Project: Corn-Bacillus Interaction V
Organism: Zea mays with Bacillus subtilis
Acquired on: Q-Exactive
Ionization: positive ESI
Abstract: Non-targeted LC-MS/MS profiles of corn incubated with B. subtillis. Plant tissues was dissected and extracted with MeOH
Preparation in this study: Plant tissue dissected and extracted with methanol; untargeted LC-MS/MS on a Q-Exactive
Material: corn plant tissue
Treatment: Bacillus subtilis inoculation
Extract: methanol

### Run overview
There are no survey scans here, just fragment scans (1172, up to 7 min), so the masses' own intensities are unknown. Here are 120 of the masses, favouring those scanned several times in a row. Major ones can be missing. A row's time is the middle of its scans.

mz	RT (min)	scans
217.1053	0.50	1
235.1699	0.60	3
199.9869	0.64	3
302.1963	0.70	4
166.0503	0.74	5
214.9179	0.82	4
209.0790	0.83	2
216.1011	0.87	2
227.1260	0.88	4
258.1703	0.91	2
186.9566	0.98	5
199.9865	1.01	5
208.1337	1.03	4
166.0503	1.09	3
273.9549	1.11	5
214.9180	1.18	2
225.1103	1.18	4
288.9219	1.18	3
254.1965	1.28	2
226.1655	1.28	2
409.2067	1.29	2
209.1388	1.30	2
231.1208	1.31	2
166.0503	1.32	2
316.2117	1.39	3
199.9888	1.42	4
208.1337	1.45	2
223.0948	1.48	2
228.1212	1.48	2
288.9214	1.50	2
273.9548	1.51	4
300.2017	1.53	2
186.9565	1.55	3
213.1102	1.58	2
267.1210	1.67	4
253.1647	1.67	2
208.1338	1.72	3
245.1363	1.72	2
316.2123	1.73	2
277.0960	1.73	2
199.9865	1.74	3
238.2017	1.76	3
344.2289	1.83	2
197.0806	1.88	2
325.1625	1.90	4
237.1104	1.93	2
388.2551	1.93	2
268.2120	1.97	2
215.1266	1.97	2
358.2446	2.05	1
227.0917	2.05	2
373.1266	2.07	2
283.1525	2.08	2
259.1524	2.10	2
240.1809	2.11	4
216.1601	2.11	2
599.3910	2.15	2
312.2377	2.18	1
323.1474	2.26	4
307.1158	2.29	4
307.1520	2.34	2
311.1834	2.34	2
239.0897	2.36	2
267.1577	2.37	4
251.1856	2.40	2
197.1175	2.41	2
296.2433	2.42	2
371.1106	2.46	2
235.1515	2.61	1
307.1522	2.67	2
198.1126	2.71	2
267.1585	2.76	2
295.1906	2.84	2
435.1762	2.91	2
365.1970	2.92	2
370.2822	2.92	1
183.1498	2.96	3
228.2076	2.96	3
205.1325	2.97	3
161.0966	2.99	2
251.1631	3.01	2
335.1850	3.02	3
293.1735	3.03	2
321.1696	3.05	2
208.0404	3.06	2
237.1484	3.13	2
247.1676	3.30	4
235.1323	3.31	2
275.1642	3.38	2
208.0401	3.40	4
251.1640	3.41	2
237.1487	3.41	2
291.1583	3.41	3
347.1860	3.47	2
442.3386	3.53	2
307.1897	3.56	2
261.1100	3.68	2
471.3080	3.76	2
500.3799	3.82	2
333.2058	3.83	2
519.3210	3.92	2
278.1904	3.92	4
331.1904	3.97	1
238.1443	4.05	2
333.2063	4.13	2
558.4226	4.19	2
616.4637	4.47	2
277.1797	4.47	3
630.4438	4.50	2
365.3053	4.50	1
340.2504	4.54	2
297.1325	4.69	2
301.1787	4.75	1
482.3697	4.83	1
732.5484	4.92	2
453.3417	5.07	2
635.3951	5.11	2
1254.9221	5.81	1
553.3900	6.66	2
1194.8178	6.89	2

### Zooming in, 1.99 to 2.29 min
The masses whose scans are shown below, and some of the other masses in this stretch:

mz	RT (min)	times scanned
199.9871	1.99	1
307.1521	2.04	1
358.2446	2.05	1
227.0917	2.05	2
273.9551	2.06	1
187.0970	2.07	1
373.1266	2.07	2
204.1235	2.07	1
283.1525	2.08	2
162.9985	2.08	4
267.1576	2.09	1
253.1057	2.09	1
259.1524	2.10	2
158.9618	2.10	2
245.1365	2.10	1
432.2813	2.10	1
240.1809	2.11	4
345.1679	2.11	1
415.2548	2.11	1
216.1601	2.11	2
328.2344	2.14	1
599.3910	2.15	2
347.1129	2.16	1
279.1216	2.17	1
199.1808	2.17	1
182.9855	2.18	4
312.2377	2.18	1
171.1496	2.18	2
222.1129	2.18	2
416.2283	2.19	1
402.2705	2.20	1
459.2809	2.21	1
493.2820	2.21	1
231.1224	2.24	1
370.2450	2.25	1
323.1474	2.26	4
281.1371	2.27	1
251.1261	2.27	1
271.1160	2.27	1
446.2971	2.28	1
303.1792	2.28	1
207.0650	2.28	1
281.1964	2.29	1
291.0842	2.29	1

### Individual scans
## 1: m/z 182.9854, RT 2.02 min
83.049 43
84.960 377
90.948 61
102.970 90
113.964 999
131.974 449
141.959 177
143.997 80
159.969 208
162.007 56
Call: Likely inorganic or metal-containing ion.

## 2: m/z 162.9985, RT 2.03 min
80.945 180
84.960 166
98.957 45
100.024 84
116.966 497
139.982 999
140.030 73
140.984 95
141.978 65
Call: Likely inorganic or metal-containing ion.

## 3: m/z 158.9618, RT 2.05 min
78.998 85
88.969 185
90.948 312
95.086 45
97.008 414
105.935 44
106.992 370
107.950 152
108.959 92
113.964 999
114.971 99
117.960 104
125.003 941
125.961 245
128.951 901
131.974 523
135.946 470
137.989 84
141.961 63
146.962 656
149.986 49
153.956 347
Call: Likely salt cluster ion.

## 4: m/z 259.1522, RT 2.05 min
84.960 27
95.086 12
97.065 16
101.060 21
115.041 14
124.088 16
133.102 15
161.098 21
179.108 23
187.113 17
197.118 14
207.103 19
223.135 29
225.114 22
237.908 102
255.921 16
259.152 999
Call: Small ions: 95.086 C7H11+. Formula: undetermined. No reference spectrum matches.

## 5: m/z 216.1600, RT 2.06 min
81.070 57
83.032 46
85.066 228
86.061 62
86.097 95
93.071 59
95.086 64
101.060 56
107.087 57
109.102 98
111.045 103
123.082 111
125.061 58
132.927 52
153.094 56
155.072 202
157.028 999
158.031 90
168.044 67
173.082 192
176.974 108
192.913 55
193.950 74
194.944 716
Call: Tentative composition C11H22NO3+. A better scan would help confirm this. Some main peaks are unassigned, so the spectrum may be mixed.

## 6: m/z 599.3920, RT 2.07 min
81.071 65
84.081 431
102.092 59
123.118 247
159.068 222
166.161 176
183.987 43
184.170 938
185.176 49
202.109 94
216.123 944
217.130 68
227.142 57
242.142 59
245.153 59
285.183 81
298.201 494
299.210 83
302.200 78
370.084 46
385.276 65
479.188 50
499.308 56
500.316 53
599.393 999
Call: Tentative composition C31H55N2O9+.
Annotated peaks:
  599.393 C31H55N2O9+ precursor
  499.308 C30H43O6+
  298.201 C16H28NO4+
  245.153 C16H21O2+
  216.123 C10H18NO4+
  184.170 C11H22NO+
  159.068 C10H9NO+•
  102.092 C5H12NO+
  84.081 C5H10N+
  81.071 C6H9+

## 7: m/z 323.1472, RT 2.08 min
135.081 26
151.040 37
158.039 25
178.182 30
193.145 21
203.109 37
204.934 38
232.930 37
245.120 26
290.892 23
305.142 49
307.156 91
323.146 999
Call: Tentative composition C15H24NaO6+. A better scan would help confirm this.

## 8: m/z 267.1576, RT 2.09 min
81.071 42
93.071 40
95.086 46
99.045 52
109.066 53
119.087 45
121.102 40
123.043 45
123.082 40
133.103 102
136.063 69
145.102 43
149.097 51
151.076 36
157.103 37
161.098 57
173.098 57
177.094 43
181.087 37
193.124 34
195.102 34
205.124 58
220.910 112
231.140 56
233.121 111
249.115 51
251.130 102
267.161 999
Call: Small ions: 99.045 C5H7O2+, 95.086 C7H11+, 81.071 C6H9+. Formula: undetermined. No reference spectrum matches.

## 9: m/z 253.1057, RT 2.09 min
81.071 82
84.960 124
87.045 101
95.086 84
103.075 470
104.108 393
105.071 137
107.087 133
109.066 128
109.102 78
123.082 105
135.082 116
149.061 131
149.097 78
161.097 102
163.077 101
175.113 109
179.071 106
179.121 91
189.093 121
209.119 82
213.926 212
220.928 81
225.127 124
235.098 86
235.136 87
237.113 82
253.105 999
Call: Tentative composition C11H18NaO5+. The call may need more than this one scan.

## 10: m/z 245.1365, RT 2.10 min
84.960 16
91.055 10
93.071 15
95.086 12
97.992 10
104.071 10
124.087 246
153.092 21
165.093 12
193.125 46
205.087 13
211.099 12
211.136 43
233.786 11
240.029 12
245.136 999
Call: Tentative composition C10H22NaO5+. A better scan would help confirm this.

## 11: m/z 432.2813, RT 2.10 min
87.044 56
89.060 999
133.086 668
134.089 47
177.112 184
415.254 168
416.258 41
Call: Likely Nonaethylene glycol, OCCOCCOCCOCCOCCOCCOCCOCCOCCO (C18H38O10, [M+NH4]+).
Annotated peaks:
  415.254 C18H39O10+
  177.112 C8H17O4+ from *CCOCCOCCOCCO
  133.086 C6H13O3+ from *CCOCCOCCO
  89.060 C4H9O2+ from *CCOCCO
  87.044 C4H7O2+
Candidates for C18H38O10 [M+NH4]+, with the chance of each:
  88% Nonaethylene glycol, OCCOCCOCCOCCOCCOCCOCCOCCOCCO
  12% none of these

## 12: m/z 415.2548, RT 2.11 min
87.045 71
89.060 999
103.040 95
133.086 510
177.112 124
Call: Elutes with scan 11, and together they fit one molecule, C18H38O10, as [M+NH4]+ there and [M+H]+ here. Nonaethylene glycol, OCCOCCOCCOCCOCCOCCOCCOCCOCCO; C18H38O10, [M+H]+. No standard was run.
Annotated peaks:
  177.112 C8H17O4+ from *CCOCCOCCOCCO
  133.086 C6H13O3+ from *CCOCCOCCO
  89.060 C4H9O2+ from *CCOCCO
  87.045 C4H7O2+
Candidates for C18H38O10 [M+H]+, with the chance of each:
  90% Nonaethylene glycol, OCCOCCOCCOCCOCCOCCOCCOCCOCCO
  10% none of these

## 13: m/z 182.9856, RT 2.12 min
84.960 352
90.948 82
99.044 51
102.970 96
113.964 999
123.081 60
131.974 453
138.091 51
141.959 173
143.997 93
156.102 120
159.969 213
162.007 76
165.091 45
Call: Likely inorganic or metal-containing ion.

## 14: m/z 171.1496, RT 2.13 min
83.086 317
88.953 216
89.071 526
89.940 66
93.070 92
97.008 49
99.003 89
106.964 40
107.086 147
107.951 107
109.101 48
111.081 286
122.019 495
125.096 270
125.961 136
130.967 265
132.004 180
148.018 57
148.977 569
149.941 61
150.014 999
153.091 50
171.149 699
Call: Tentative composition C9H19N2O+. The call may need more than this one scan. Some main peaks are unassigned, so the spectrum may be mixed.

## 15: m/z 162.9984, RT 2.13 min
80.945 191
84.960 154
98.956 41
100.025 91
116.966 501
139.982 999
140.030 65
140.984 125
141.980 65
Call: Likely inorganic or metal-containing ion.

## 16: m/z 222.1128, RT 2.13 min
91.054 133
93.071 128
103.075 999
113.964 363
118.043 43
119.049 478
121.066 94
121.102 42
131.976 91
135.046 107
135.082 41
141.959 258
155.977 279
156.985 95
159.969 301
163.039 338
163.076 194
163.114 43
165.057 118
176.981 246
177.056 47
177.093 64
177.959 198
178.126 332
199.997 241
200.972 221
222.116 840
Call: Precursor loses C3H9N to 163.039, C5H7NO3 to 93.071. Small ions: 103.075 C5H11O2+, 91.054 C7H7+. Formula: undetermined. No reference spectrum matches.

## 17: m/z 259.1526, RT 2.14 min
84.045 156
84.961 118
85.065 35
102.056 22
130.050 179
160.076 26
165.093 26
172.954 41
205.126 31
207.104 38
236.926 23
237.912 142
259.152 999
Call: Small ions: 85.065 C5H9O+, 84.045 C4H6NO+. Formula: undetermined. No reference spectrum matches.

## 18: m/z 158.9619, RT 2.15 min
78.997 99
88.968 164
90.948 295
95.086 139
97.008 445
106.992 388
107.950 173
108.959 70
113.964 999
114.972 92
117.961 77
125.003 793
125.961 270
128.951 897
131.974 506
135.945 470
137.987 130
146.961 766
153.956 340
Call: Likely salt cluster ion.

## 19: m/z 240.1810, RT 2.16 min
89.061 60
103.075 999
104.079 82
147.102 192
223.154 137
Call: Likely Tetraglyme, COCCOCCOCCOCCOC (C10H22O5, [M+NH4]+).
Annotated peaks:
  223.154 C10H23O5+
  147.102 C7H15O3+ from *CCOCCOCCOC
  103.075 C5H11O2+ from *CCOCCOC
  89.061 C4H9O2+ from *COCCOC
Candidates for C10H22O5 [M+NH4]+, with the chance of each:
  87% Tetraglyme, COCCOCCOCCOCCOC
  13% none of these

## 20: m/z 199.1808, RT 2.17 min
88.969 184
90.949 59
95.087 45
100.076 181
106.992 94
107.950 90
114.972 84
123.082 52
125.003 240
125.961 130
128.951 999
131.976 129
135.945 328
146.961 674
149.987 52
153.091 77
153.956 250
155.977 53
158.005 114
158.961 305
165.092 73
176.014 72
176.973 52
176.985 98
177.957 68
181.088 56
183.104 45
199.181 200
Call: Tentative composition C11H23N2O+. The call may need more than this one scan. Some main peaks are unassigned, so the spectrum may be mixed.

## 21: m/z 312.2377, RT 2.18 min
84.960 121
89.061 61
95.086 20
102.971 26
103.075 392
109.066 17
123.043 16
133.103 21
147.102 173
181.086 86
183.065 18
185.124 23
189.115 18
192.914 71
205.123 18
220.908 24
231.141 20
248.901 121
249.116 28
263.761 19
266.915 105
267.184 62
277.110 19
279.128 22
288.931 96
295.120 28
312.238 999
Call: Tentative composition C14H34NO6+.

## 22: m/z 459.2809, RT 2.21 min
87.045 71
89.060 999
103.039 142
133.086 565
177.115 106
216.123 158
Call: Likely decaethylene glycol, OCCOCCOCCOCCOCCOCCOCCOCCOCCOCCO (C20H42O11, [M+H]+). Likely class: Organooxygen compounds.
Annotated peaks:
  133.086 C6H13O3+ from *CCOCCOCCO
  103.039 C4H7O3+
  89.060 C4H9O2+ from *CCOCCO
  87.045 C4H7O2+
Candidates for C20H42O11 [M+H]+, with the chance of each:
  89% decaethylene glycol, OCCOCCOCCOCCOCCOCCOCCOCCOCCOCCO
  11% none of these

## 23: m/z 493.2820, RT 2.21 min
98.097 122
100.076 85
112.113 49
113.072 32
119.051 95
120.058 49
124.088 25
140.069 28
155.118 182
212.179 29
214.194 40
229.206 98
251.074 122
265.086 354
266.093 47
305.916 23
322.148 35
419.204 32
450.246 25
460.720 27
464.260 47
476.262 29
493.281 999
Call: Tentatively O=C1C2c3cc(ccc3OC2c2ccc(O)cc2)C2CC(O)=NCCCN1CCCCNCCCN2 or a related isomer (C28H36N4O4, [M+H]+). A better scan would help confirm this.
Annotated peaks:
  493.281 C28H37N4O4+ precursor
  266.093 C15H12N3O2+
  265.086 C17H13O3+
  155.118 C8H15N2O+
  120.058 C8H8O+•
  113.072 C5H9N2O+
  112.113 C7H14N+
  100.076 C5H10NO+
  98.097 C6H12N+
Candidates for C28H36N4O4 [M+H]+, with the chance of each:
  30% O=C1C2c3cc(ccc3OC2c2ccc(O)cc2)C2CC(O)=NCCCN1CCCCNCCCN2
  7% O=C1CC2NCCCCNCCCN(CCCN1)C(=O)C1c3cc2ccc3OC1c1ccc(O)cc1
  6% O=C1CC2NCCCNCCCCN(CCCN1)C(=O)C=Cc1ccc(O)c(c1)Oc1ccc2cc1
  5% O=C1CC2NCCCNCCCCN(CCCN1)C(=O)C1c3c(cccc32)OC1c1ccc(O)cc1
  52% none of these

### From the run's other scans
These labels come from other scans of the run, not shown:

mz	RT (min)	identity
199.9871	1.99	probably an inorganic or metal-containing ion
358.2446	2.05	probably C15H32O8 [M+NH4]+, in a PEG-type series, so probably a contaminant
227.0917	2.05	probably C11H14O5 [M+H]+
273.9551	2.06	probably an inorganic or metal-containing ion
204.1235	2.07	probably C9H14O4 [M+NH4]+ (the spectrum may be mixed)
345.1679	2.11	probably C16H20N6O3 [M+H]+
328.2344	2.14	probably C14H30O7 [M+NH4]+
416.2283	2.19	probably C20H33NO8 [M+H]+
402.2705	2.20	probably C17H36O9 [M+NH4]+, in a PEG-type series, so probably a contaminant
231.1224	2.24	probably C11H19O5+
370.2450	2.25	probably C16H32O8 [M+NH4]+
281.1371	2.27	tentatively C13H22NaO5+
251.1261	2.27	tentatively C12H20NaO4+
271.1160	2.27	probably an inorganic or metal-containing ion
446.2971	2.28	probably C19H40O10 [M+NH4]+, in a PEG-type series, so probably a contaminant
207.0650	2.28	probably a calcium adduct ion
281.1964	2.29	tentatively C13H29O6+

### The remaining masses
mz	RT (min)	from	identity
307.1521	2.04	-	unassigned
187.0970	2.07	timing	probably [M+H]+ of the molecule that gives 204.1235 (C9H14O4)
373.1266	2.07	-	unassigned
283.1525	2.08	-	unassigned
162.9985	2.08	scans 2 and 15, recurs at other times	probably an inorganic or metal-containing ion (perhaps background, or a peak's tail)
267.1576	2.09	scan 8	unassigned
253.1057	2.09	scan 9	tentatively C11H18NaO5+
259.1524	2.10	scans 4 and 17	unassigned
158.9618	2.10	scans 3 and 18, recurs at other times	probably a salt cluster ion (perhaps background, or a peak's tail)
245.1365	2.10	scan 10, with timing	probably [M+Na]+ of the molecule that gives 240.1809 (likely Tetraglyme), usually a lab contaminant
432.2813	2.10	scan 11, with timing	probably [M+NH4]+ of the molecule that gives 415.2548 (Nonaethylene glycol), usually a lab contaminant
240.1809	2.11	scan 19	likely Tetraglyme, C10H22O5 [M+NH4]+, usually a lab contaminant
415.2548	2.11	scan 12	Nonaethylene glycol, C18H38O10 [M+H]+, usually a lab contaminant
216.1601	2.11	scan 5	tentatively C11H22NO3+ (the spectrum may be mixed)
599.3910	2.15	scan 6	tentatively C31H55N2O9+
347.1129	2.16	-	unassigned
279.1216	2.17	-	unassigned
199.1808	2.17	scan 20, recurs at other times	tentatively C11H23N2O+ (the spectrum may be mixed) (perhaps background, or a peak's tail)
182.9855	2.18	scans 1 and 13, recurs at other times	probably an inorganic or metal-containing ion (perhaps background, or a peak's tail)
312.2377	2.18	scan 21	tentatively C14H34NO6+
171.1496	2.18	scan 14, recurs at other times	tentatively C9H19N2O+ (the spectrum may be mixed) (perhaps background, or a peak's tail)
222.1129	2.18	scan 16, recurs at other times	unassigned (perhaps background, or a peak's tail)
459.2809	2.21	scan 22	likely decaethylene glycol, C20H42O11 [M+H]+, usually a lab contaminant
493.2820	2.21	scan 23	tentatively O=C1C2c3cc(ccc3OC2c2ccc(O)cc2)C2CC(O)=NCCCN1CCCCNCCCN2 or an isomer, C28H36N4O4 [M+H]+
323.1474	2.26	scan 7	tentatively C15H24NaO6+
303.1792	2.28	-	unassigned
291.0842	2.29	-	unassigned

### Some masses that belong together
- At 2.07 min, 2 masses probably come from one molecule, C9H14O4: 204.1235 [M+NH4]+ and 187.0970 [M+H]+.
- At 2.11 min, 2 masses probably come from one molecule, likely Tetraglyme (C10H22O5), usually a lab contaminant: 240.1809 [M+NH4]+ and 245.1365 [M+Na]+.
- At 2.11 min, 2 masses probably come from one molecule, Nonaethylene glycol (C18H38O10), usually a lab contaminant: 415.2548 [M+H]+ and 432.2813 [M+NH4]+.